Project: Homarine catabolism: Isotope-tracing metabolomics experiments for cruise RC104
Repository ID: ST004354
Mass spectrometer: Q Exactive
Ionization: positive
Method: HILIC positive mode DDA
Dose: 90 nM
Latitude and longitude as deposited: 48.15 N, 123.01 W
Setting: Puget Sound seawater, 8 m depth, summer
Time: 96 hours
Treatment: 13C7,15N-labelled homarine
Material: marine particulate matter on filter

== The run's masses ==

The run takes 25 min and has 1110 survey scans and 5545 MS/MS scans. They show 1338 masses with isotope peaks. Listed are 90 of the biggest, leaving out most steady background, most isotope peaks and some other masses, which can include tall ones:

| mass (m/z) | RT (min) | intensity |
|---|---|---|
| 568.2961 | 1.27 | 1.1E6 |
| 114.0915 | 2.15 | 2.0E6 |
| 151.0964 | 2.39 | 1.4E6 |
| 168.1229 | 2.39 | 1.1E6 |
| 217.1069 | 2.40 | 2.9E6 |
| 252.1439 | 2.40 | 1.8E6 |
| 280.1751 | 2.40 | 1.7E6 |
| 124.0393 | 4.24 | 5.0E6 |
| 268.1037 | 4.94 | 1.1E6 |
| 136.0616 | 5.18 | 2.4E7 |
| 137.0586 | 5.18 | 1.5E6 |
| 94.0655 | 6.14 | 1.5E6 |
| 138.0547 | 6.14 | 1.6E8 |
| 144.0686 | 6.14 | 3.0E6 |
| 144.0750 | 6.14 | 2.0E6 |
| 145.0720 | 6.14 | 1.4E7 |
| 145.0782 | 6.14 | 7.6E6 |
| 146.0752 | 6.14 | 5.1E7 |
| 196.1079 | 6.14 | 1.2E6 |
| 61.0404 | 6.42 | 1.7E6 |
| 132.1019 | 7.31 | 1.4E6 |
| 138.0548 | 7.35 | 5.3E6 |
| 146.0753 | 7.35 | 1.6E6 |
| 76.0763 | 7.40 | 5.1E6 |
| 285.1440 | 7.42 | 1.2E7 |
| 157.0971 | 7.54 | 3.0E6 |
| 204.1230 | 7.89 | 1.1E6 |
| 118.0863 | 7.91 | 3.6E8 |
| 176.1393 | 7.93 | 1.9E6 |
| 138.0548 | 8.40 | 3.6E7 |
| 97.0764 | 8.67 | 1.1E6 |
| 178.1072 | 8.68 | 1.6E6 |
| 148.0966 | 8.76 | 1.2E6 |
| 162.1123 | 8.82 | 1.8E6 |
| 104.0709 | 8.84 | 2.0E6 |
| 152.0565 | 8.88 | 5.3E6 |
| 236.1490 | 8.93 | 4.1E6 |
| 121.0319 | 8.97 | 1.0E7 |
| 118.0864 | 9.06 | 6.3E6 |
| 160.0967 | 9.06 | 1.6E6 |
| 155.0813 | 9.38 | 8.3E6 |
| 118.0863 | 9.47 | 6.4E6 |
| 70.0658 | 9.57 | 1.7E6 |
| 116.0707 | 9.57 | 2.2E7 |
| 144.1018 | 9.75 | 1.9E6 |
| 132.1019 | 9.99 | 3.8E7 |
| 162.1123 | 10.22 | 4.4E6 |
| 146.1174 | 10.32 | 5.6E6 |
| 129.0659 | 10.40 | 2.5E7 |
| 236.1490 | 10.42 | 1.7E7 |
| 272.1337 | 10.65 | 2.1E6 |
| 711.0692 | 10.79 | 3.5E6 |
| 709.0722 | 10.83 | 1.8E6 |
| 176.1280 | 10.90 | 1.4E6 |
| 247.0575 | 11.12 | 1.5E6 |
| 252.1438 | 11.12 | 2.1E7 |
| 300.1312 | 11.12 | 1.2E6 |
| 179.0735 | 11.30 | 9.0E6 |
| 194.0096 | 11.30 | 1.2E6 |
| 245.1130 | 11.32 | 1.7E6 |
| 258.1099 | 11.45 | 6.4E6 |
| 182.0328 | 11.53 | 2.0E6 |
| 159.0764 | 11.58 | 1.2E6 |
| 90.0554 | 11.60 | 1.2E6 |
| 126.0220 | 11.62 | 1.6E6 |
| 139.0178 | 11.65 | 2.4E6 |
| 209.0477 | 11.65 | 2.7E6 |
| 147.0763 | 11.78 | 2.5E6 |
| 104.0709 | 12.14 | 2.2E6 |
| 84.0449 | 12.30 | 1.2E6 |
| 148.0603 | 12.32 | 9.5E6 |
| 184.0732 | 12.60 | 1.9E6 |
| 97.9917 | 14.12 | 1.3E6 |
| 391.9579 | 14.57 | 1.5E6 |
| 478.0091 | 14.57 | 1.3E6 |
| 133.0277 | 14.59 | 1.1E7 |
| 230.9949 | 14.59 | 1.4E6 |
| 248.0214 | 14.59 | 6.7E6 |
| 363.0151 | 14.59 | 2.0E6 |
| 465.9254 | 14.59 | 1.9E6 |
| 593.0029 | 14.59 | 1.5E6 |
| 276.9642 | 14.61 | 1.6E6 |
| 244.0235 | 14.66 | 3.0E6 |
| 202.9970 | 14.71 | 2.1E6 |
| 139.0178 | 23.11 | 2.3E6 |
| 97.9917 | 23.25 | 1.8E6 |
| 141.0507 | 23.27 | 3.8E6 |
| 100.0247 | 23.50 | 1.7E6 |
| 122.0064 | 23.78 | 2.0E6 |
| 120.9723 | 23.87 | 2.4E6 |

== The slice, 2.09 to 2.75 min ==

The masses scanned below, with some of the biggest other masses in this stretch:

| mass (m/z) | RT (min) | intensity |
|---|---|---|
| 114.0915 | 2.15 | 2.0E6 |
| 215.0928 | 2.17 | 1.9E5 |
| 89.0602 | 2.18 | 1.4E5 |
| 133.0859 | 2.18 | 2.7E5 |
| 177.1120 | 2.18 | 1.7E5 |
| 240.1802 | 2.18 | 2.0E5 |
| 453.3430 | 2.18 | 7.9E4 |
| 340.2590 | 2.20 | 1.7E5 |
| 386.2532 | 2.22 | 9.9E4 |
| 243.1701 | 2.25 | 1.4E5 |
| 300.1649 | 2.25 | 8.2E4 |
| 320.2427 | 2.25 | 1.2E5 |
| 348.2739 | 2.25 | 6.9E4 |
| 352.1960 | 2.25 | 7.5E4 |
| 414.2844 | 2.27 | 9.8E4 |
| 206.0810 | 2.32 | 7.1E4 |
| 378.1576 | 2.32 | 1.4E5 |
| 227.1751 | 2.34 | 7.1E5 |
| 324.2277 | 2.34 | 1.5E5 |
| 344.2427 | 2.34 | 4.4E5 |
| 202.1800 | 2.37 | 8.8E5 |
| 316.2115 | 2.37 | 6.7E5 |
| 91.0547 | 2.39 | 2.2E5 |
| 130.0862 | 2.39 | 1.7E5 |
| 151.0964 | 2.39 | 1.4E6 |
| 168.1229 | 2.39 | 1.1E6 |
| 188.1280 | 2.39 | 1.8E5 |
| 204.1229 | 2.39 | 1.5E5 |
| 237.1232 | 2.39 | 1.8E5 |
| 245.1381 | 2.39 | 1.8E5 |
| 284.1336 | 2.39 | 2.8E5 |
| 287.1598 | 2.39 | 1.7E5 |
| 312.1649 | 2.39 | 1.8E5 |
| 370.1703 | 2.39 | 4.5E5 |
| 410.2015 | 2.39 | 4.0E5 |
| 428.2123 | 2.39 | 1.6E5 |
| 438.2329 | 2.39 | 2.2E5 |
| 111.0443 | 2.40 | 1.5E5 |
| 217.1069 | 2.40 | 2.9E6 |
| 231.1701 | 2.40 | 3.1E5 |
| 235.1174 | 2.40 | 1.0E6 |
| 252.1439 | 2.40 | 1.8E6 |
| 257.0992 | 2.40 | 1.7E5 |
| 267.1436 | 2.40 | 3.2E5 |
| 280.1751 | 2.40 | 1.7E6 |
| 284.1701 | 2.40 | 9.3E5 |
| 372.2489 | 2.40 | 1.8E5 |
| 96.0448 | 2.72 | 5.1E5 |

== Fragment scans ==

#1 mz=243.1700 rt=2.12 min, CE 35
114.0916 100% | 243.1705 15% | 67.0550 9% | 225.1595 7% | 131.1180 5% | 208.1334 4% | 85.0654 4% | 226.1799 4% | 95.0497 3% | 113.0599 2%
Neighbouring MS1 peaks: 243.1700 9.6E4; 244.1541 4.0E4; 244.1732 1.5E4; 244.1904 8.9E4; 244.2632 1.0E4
Composition C12H23N2O3+; not identified further.
Peak assignments: 67.0550 C5H7+ loss of C7H16N2O3; 85.0654 C5H9O+ loss of C7H14N2O2; 114.0916 C6H12NO+ loss of C6H11NO2; 131.1180 C6H15N2O+ loss of C6H8O2; 208.1334 C12H18NO2+ loss of H2O + NH3; 225.1595 C12H21N2O2+ loss of H2O; 243.1705 precursor

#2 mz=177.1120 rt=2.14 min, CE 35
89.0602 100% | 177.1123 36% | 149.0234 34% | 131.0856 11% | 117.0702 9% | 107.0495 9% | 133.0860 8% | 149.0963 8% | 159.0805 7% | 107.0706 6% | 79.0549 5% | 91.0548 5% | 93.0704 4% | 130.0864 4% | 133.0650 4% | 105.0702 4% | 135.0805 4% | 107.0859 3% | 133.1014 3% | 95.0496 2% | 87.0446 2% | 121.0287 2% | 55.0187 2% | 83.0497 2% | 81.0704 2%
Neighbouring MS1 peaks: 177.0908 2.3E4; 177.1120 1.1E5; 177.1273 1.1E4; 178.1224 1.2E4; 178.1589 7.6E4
Composition C8H17O4+; not identified further.
Peak assignments: 79.0549 C6H7+; 89.0602 C4H9O2+ loss of C4H8O2; 91.0548 C7H7+; 93.0704 C7H9+; 107.0495 C7H7O+; 107.0706 C4H11O3+ loss of C4H6O; 133.0860 C6H13O3+ loss of C2H4O; 177.1123 precursor

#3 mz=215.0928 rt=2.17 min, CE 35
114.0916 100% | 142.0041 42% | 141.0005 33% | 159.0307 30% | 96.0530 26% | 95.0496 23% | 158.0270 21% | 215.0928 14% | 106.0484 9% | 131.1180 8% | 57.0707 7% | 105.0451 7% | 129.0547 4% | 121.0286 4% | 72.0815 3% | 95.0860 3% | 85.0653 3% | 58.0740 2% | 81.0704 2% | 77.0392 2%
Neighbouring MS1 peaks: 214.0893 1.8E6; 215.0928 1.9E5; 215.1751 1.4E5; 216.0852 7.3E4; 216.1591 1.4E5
Precursor loses C4H8 to 159.0307. By mass alone: 105.0451 C6H5N2+, 95.0496 C6H7O+.

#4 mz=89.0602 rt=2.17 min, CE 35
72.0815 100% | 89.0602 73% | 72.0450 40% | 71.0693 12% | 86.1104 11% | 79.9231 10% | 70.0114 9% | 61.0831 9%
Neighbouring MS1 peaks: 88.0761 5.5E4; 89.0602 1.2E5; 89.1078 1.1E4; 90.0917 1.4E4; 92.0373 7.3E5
Appears at about the same time as scan 2, which has this ion among its fragments, so it may be a piece formed before the scan. From this scan alone: Unknown.

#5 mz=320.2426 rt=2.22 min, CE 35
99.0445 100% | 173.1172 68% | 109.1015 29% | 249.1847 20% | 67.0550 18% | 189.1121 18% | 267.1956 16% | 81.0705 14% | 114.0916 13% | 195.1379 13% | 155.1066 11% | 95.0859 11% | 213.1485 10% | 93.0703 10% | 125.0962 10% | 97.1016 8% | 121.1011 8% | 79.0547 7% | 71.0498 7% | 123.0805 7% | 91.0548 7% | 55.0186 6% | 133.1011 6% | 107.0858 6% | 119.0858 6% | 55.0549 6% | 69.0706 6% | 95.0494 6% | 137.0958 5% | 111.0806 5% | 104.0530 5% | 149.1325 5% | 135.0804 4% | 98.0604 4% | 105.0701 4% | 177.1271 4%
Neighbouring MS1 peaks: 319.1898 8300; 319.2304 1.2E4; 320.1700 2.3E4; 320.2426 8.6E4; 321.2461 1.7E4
A weak lead: FA 16:1;O3, C16H30O5, [M+NH4]+.
Peak assignments: 55.0186 C3H3O+; 55.0549 C4H7+; 67.0550 C5H7+; 69.0706 C5H9+; 71.0498 C4H7O+; 79.0547 C6H7+; 81.0705 C6H9+; 91.0548 C7H7+; 93.0703 C7H9+; 95.0494 C6H7O+; 95.0859 C7H11+; 97.1016 C7H13+; 99.0445 C5H7O2+; 107.0858 C8H11+; 109.1015 C8H13+; 111.0806 C7H11O+; 119.0858 C9H11+; 121.1011 C9H13+; 123.0805 C8H11O+; 125.0962 C8H13O+; 133.1011 C10H13+; 135.0804 C9H11O+; 137.0958 C9H13O+; 149.1325 C11H17+; 155.1066 C9H15O2+; 173.1172 C9H17O3+ loss of C7H17NO2; 189.1121 C9H17O4+ loss of C7H17NO; 249.1847 C16H25O2+; 267.1956 C16H27O3+ loss of 2 H2O + NH3

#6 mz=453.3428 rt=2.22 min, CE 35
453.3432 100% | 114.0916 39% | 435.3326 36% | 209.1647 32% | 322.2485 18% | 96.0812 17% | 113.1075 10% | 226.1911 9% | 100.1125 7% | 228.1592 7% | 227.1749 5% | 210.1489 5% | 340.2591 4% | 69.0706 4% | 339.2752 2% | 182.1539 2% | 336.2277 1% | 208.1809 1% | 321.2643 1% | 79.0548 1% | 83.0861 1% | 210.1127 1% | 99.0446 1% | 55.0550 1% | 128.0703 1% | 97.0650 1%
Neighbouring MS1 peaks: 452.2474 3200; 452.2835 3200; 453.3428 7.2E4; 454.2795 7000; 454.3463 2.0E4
Composition C24H45N4O4+; not identified further. Class: Lactams.
Peak assignments: 69.0706 C5H9+; 96.0812 C6H10N+; 100.1125 C6H14N+; 113.1075 C6H13N2+; 114.0916 C6H12NO+; 182.1539 C11H20NO+; 209.1647 C12H21N2O+; 210.1489 C12H20NO2+; 226.1911 C12H24N3O+; 228.1592 C12H22NO3+; 453.3432 precursor

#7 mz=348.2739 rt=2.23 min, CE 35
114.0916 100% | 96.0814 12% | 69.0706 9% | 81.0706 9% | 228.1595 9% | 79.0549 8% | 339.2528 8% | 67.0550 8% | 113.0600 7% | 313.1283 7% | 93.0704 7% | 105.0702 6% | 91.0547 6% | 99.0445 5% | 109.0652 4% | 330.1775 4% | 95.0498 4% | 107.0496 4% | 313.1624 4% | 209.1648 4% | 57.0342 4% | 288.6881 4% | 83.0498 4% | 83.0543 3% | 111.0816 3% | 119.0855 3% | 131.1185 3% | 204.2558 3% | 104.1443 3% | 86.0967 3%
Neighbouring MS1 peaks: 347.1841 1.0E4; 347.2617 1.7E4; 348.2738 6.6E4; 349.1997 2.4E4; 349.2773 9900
Candidate ion formulas, none certain: C18H38NO5+, score 0.67. Assuming C18H38NO5+: fragment formulas: 113.0600 C6H9O2+, 109.0652 C7H9O+, 107.0496 C7H7O+, 105.0702 C8H9+, 99.0445 C5H7O2+, 95.0498 C6H7O+, 93.0704 C7H9+, 91.0547 C7H7+, 81.0706 C6H9+, 79.0549 C6H7+, 69.0706 C5H9+, 67.0550 C5H7+.

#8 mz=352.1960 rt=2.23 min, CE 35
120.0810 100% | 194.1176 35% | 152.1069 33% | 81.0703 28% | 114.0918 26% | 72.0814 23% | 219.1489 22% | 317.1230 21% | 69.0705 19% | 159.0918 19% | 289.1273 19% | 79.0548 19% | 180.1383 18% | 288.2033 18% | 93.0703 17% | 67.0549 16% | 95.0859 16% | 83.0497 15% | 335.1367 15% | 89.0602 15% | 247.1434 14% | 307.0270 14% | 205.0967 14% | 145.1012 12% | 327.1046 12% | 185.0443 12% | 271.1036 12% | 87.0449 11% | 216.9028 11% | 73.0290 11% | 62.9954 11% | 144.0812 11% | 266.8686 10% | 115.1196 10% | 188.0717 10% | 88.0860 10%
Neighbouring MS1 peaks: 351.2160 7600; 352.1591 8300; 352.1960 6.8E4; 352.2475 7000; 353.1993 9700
Candidate ion formulas, none certain: C15H30NO8+, score 0.68. Assuming C15H30NO8+: assigned ions: 188.0717 C11H10NO2+, 185.0443 C8H9O5+, 180.1383 C11H18NO+, 152.1069 C9H14NO+, 145.1012 C11H13+, 95.0859 C7H11+, 93.0703 C7H9+, 89.0602 C4H9O2+, 87.0449 C4H7O2+, 83.0497 C5H7O+, 81.0703 C6H9+, 79.0548 C6H7+, 73.0290 C3H5O2+, 69.0705 C5H9+, 67.0549 C5H7+.

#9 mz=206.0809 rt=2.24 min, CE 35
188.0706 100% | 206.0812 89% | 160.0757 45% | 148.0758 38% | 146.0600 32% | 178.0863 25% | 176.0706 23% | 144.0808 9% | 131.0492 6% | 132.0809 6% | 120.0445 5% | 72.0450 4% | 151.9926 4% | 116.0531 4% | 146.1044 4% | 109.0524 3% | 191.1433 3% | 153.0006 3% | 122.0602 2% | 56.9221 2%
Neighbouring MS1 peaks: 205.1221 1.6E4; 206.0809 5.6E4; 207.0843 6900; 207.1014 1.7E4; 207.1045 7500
Likely formula C11H11NO3 ([M+H]+, ion C11H12NO3+).
Ranked candidates for C11H11NO3 [M+H]+: 0.06 Indolelactic acid, O=C(O)C(O)Cc1c[nH]c2ccccc12; 0.05 3-[(4-hydroxyanilino)methylidene]oxolan-2-one, O=C1OCCC1=CNc1ccc(O)cc1; 0.04 C#CCCC(=O)Nc1c(O)cccc1O (in silico); 0.85 none of these
Peak assignments: 72.0450 C3H6NO+ loss of C8H6O2; 120.0445 C7H6NO+ loss of C4H6O2; 131.0492 C9H7O+ loss of C2H5NO2; 132.0809 C9H10N+ loss of C2H2O3; 144.0808 C10H10N+ loss of CH2O3; 146.0600 C9H8NO+ loss of C2H4O2; 148.0758 C9H10NO+ loss of C2H2O2; 160.0757 C10H10NO+ loss of CH2O2; 176.0706 C10H10NO2+ loss of CH2O; 178.0863 C10H12NO2+ loss of CO; 188.0706 C11H10NO2+ loss of H2O; 206.0812 precursor

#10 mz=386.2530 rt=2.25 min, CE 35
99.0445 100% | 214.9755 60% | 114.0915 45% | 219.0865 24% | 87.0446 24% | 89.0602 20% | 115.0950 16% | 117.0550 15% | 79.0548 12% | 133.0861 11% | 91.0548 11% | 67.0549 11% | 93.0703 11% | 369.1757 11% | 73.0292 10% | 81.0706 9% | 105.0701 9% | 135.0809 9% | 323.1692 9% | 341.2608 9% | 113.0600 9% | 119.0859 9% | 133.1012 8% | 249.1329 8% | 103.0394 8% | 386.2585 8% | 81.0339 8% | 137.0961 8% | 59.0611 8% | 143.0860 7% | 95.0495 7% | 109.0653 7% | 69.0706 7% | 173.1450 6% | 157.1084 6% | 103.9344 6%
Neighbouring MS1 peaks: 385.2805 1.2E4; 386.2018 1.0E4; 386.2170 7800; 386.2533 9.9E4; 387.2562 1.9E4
Best ion formula, uncertain: C20H36NO6+.
Peak assignments: 67.0549 C5H7+; 69.0706 C5H9+; 73.0292 C3H5O2+; 79.0548 C6H7+; 81.0339 C5H5O+; 81.0706 C6H9+; 87.0446 C4H7O2+; 89.0602 C4H9O2+; 91.0548 C7H7+; 93.0703 C7H9+; 95.0495 C6H7O+; 99.0445 C5H7O2+; 103.0394 C4H7O3+; 105.0701 C8H9+; 109.0653 C7H9O+; 113.0600 C6H9O2+; 114.0915 C6H12NO+; 117.0550 C5H9O3+; 119.0859 C9H11+; 133.0861 C6H13O3+; 133.1012 C10H13+; 135.0809 C9H11O+; 137.0961 C9H13O+; 143.0860 C11H11+; 219.0865 C9H15O6+ loss of C11H21N; 386.2585 precursor

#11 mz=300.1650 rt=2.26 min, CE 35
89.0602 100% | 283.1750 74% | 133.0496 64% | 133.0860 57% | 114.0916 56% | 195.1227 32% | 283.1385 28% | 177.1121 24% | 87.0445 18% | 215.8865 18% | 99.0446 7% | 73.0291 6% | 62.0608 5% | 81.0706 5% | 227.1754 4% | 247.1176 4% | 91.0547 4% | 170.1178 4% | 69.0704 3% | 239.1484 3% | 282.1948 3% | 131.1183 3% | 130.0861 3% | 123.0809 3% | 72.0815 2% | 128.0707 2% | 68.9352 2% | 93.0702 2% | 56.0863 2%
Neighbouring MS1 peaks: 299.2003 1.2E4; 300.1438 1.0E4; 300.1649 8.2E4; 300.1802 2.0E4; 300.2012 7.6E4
Composition C11H26NO8+; not identified further.
Peak assignments: 73.0291 C3H5O2+; 81.0706 C6H9+; 87.0445 C4H7O2+; 89.0602 C4H9O2+; 99.0446 C5H7O2+; 133.0496 C5H9O4+; 133.0860 C6H13O3+ loss of C5H13NO5; 177.1121 C8H17O4+ loss of C3H9NO4; 195.1227 C8H19O5+ loss of C3H7NO3; 247.1176 C11H19O6+ loss of 2 H2O + NH3; 283.1385 C11H23O8+ loss of NH3

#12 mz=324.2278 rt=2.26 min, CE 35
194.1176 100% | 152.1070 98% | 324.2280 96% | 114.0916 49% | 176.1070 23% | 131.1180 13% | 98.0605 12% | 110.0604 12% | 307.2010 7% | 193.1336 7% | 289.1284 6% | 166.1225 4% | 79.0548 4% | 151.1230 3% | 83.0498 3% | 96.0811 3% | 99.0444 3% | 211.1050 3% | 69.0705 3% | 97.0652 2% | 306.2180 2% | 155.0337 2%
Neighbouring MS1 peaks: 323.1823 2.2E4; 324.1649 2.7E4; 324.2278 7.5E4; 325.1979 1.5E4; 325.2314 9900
Likely formula C17H29N3O3 ([M+H]+, ion C17H30N3O3+).
Peak assignments: 98.0605 C5H8NO+; 110.0604 C6H8NO+; 114.0916 C6H12NO+; 131.1180 C6H15N2O+ loss of C11H15NO2; 152.1070 C9H14NO+ loss of C8H16N2O2; 166.1225 C10H16NO+ loss of C7H14N2O2; 176.1070 C11H14NO+ loss of C6H16N2O2; 193.1336 C11H17N2O+ loss of C6H13NO2; 194.1176 C11H16NO2+ loss of C6H14N2O; 324.2280 precursor

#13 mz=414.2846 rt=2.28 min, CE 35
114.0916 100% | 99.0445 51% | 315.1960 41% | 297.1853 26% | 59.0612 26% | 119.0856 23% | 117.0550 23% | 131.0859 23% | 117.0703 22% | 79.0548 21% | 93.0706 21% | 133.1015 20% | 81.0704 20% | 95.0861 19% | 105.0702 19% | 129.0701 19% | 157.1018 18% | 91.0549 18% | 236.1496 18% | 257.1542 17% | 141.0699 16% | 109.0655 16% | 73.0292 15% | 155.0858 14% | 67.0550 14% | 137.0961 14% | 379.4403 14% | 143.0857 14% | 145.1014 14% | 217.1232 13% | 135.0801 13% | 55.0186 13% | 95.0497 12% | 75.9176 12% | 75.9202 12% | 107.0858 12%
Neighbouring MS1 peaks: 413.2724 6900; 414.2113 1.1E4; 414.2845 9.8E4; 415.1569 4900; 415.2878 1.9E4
Best ion formula, uncertain: C22H40NO6+.
Peak assignments: 55.0186 C3H3O+; 67.0550 C5H7+; 73.0292 C3H5O2+; 79.0548 C6H7+; 81.0704 C6H9+; 91.0549 C7H7+; 93.0706 C7H9+; 95.0497 C6H7O+; 95.0861 C7H11+; 99.0445 C5H7O2+; 105.0702 C8H9+; 107.0858 C8H11+; 109.0655 C7H9O+; 114.0916 C6H12NO+; 117.0550 C5H9O3+; 117.0703 C9H9+; 119.0856 C9H11+; 129.0701 C10H9+; 131.0859 C10H11+; 133.1015 C10H13+; 135.0801 C9H11O+; 137.0961 C9H13O+; 141.0699 C11H9+; 143.0857 C11H11+; 145.1014 C11H13+; 155.0858 C12H11+; 157.1018 C12H13+; 217.1232 C14H17O2+; 236.1496 C10H22NO5+ loss of C12H18O; 297.1853 C20H25O2+; 315.1960 C20H27O3+

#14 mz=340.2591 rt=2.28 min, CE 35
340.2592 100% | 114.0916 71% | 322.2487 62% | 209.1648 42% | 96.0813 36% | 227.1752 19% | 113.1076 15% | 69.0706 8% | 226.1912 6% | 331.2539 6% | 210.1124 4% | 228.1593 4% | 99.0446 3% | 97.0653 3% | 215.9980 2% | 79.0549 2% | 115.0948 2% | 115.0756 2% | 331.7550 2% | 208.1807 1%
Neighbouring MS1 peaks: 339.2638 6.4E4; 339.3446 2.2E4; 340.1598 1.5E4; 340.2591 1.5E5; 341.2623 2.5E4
[M+H]+ of C18H33N3O3, probably O=C1CCCCCNC(=O)CCCCCNC(=O)CCCCCN1. Class: Lactams.
Ranked candidates for C18H33N3O3 [M+H]+: 0.75 O=C1CCCCCNC(=O)CCCCCNC(=O)CCCCCN1; 0.25 none of these
Peak assignments: 69.0706 C5H9+; 96.0813 C6H10N+; 99.0446 C5H7O2+; 113.1076 C6H13N2+; 114.0916 C6H12NO+; 209.1648 C12H21N2O+ loss of C6H13NO2; 210.1124 C11H16NO3+ loss of C7H18N2; 226.1912 C12H24N3O+ loss of C6H10O2; 227.1752 C12H23N2O2+ loss of C6H11NO; 228.1593 C12H22NO3+ loss of C6H12N2; 340.2592 precursor

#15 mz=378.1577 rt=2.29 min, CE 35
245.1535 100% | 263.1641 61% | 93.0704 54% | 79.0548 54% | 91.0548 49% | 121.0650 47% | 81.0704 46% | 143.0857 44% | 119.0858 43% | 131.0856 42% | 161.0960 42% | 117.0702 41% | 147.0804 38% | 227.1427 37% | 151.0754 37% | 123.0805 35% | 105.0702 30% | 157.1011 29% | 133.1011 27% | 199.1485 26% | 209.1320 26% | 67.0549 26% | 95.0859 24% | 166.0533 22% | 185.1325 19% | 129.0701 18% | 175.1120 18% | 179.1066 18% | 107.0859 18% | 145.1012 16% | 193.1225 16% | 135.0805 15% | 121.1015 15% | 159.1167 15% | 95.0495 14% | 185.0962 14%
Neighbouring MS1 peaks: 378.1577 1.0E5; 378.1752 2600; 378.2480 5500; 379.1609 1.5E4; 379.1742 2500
By mass alone: 147.0804 C10H11O+, 145.1012 C11H13+, 143.0857 C11H11+, 135.0805 C9H11O+, 133.1011 C10H13+, 131.0856 C10H11+, 129.0701 C10H9+, 123.0805 C8H11O+, 121.1015 C9H13+, 121.0650 C8H9O+, 119.0858 C9H11+, 117.0702 C9H9+, 107.0859 C8H11+, 105.0702 C8H9+, 95.0859 C7H11+, 95.0495 C6H7O+, 93.0704 C7H9+, 91.0548 C7H7+, 81.0704 C6H9+, 79.0548 C6H7+, 67.0549 C5H7+. Commonly read as 91.0548 (benzyl or tropylium), though other structures fit.

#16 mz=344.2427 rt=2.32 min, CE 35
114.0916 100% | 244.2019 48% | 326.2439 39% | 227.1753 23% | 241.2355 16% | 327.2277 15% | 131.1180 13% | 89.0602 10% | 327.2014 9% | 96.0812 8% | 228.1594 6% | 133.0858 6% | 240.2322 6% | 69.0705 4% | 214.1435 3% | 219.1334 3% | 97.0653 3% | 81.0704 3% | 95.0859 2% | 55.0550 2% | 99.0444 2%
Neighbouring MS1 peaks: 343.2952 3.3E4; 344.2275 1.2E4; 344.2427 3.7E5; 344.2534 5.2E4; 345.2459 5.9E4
Likely formula C18H33NO5 ([M+H]+, ion C18H34NO5+).

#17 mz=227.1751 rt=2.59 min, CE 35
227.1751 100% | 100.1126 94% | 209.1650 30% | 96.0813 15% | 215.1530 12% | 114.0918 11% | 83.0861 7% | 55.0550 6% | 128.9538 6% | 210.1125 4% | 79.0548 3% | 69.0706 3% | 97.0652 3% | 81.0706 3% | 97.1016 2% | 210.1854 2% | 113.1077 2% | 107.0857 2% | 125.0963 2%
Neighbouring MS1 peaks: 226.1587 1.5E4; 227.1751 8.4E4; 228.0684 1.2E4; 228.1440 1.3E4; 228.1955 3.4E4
Composition C12H23N2O2+; not identified further.
Peak assignments: 55.0550 C4H7+ loss of C8H16N2O2; 83.0861 C6H11+ loss of C6H12N2O2; 96.0813 C6H10N+ loss of C6H13NO2; 100.1126 C6H14N+ loss of C6H9NO2; 114.0918 C6H12NO+ loss of C6H11NO; 209.1650 C12H21N2O+ loss of H2O; 227.1751 precursor

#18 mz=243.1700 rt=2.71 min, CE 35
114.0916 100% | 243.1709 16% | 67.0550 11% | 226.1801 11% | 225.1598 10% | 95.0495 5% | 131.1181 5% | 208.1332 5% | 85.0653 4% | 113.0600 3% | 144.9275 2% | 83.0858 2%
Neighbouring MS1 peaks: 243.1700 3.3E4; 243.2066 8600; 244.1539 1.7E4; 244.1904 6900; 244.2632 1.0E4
Likely formula C12H22N2O3 ([M+H]+, ion C12H23N2O3+). Class: Fatty Acyls.
Peak assignments: 67.0550 C5H7+ loss of C7H16N2O3; 85.0653 C5H9O+ loss of C7H14N2O2; 95.0495 C6H7O+ loss of C6H16N2O2; 114.0916 C6H12NO+ loss of C6H11NO2; 131.1181 C6H15N2O+ loss of C6H8O2; 208.1332 C12H18NO2+ loss of H2O + NH3; 225.1598 C12H21N2O2+ loss of H2O; 243.1709 precursor

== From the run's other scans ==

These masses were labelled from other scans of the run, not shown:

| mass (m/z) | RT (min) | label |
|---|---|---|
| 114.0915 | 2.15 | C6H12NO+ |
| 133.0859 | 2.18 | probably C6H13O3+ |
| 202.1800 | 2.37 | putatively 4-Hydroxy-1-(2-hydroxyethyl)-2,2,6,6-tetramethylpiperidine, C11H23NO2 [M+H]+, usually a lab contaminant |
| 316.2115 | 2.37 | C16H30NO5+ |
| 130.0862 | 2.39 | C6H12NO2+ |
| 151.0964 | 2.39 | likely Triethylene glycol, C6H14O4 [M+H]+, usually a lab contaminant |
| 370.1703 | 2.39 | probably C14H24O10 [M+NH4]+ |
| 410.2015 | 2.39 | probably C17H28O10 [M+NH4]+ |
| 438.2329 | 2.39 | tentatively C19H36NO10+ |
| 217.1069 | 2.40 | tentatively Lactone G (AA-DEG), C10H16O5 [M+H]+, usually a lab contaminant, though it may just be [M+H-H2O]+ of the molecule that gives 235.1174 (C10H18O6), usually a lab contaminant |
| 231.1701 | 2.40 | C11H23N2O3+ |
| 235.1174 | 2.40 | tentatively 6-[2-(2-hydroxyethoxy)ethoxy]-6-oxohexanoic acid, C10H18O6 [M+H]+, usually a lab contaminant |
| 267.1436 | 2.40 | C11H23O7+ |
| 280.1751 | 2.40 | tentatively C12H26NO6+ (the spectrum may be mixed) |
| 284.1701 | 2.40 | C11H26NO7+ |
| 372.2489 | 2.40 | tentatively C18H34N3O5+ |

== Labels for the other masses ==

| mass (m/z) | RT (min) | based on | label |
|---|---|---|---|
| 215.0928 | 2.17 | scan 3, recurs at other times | unlabelled (perhaps background, or a peak's tail) |
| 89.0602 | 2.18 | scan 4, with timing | probably an in-source fragment of the molecule that gives 386.2532 (tentatively C20H36NO6+) |
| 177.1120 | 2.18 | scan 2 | C8H17O4+ |
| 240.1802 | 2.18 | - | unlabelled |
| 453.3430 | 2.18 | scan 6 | C24H45N4O4+ |
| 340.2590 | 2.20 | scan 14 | likely O=C1CCCCCNC(=O)CCCCCNC(=O)CCCCCN1, C18H33N3O3 [M+H]+, usually a lab contaminant |
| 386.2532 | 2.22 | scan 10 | tentatively C20H36NO6+ |
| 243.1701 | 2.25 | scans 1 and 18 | probably C12H22N2O3 [M+H]+ |
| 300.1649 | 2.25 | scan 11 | C11H26NO8+ |
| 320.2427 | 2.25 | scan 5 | tentatively FA 16:1;O3, C16H30O5 [M+NH4]+ |
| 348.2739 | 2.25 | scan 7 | unlabelled |
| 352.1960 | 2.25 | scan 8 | unlabelled |
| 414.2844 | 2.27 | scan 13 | tentatively C22H40NO6+ |
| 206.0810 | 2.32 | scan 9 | probably C11H11NO3 [M+H]+ |
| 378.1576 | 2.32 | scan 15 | unlabelled |
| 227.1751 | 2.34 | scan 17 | C12H23N2O2+ |
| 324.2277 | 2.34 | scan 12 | probably C17H29N3O3 [M+H]+ |
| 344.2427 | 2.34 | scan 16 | probably C18H33NO5 [M+H]+ |
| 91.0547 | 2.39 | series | probably a PEG-type polymer or detergent, one of a series with steps of C2H4O |
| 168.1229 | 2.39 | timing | probably [M+NH4]+ of the molecule that gives 151.0964 (likely Triethylene glycol), usually a lab contaminant |
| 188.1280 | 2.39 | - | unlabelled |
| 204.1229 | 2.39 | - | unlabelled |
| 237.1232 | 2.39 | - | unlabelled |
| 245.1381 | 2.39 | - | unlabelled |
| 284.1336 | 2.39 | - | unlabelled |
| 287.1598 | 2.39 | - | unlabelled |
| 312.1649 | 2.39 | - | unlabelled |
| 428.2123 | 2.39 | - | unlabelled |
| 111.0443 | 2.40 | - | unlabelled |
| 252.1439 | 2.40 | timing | probably [M+NH4]+ of the molecule that gives 235.1174 (C10H18O6), usually a lab contaminant |
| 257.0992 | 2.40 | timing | probably [M+Na]+ of the molecule that gives 235.1174 (C10H18O6), usually a lab contaminant |
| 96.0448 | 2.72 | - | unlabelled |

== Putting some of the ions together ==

- At 2.39 min, 2 masses probably come from one molecule, likely Triethylene glycol (C6H14O4), usually a lab contaminant: 151.0964 [M+H]+ and 168.1229 [M+NH4]+.
- At 2.40 min, 3 masses probably come from one molecule, tentatively 6-[2-(2-hydroxyethoxy)ethoxy]-6-oxohexanoic acid (C10H18O6), usually a lab contaminant: 235.1174 [M+H]+, 257.0992 [M+Na]+ and 252.1439 [M+NH4]+.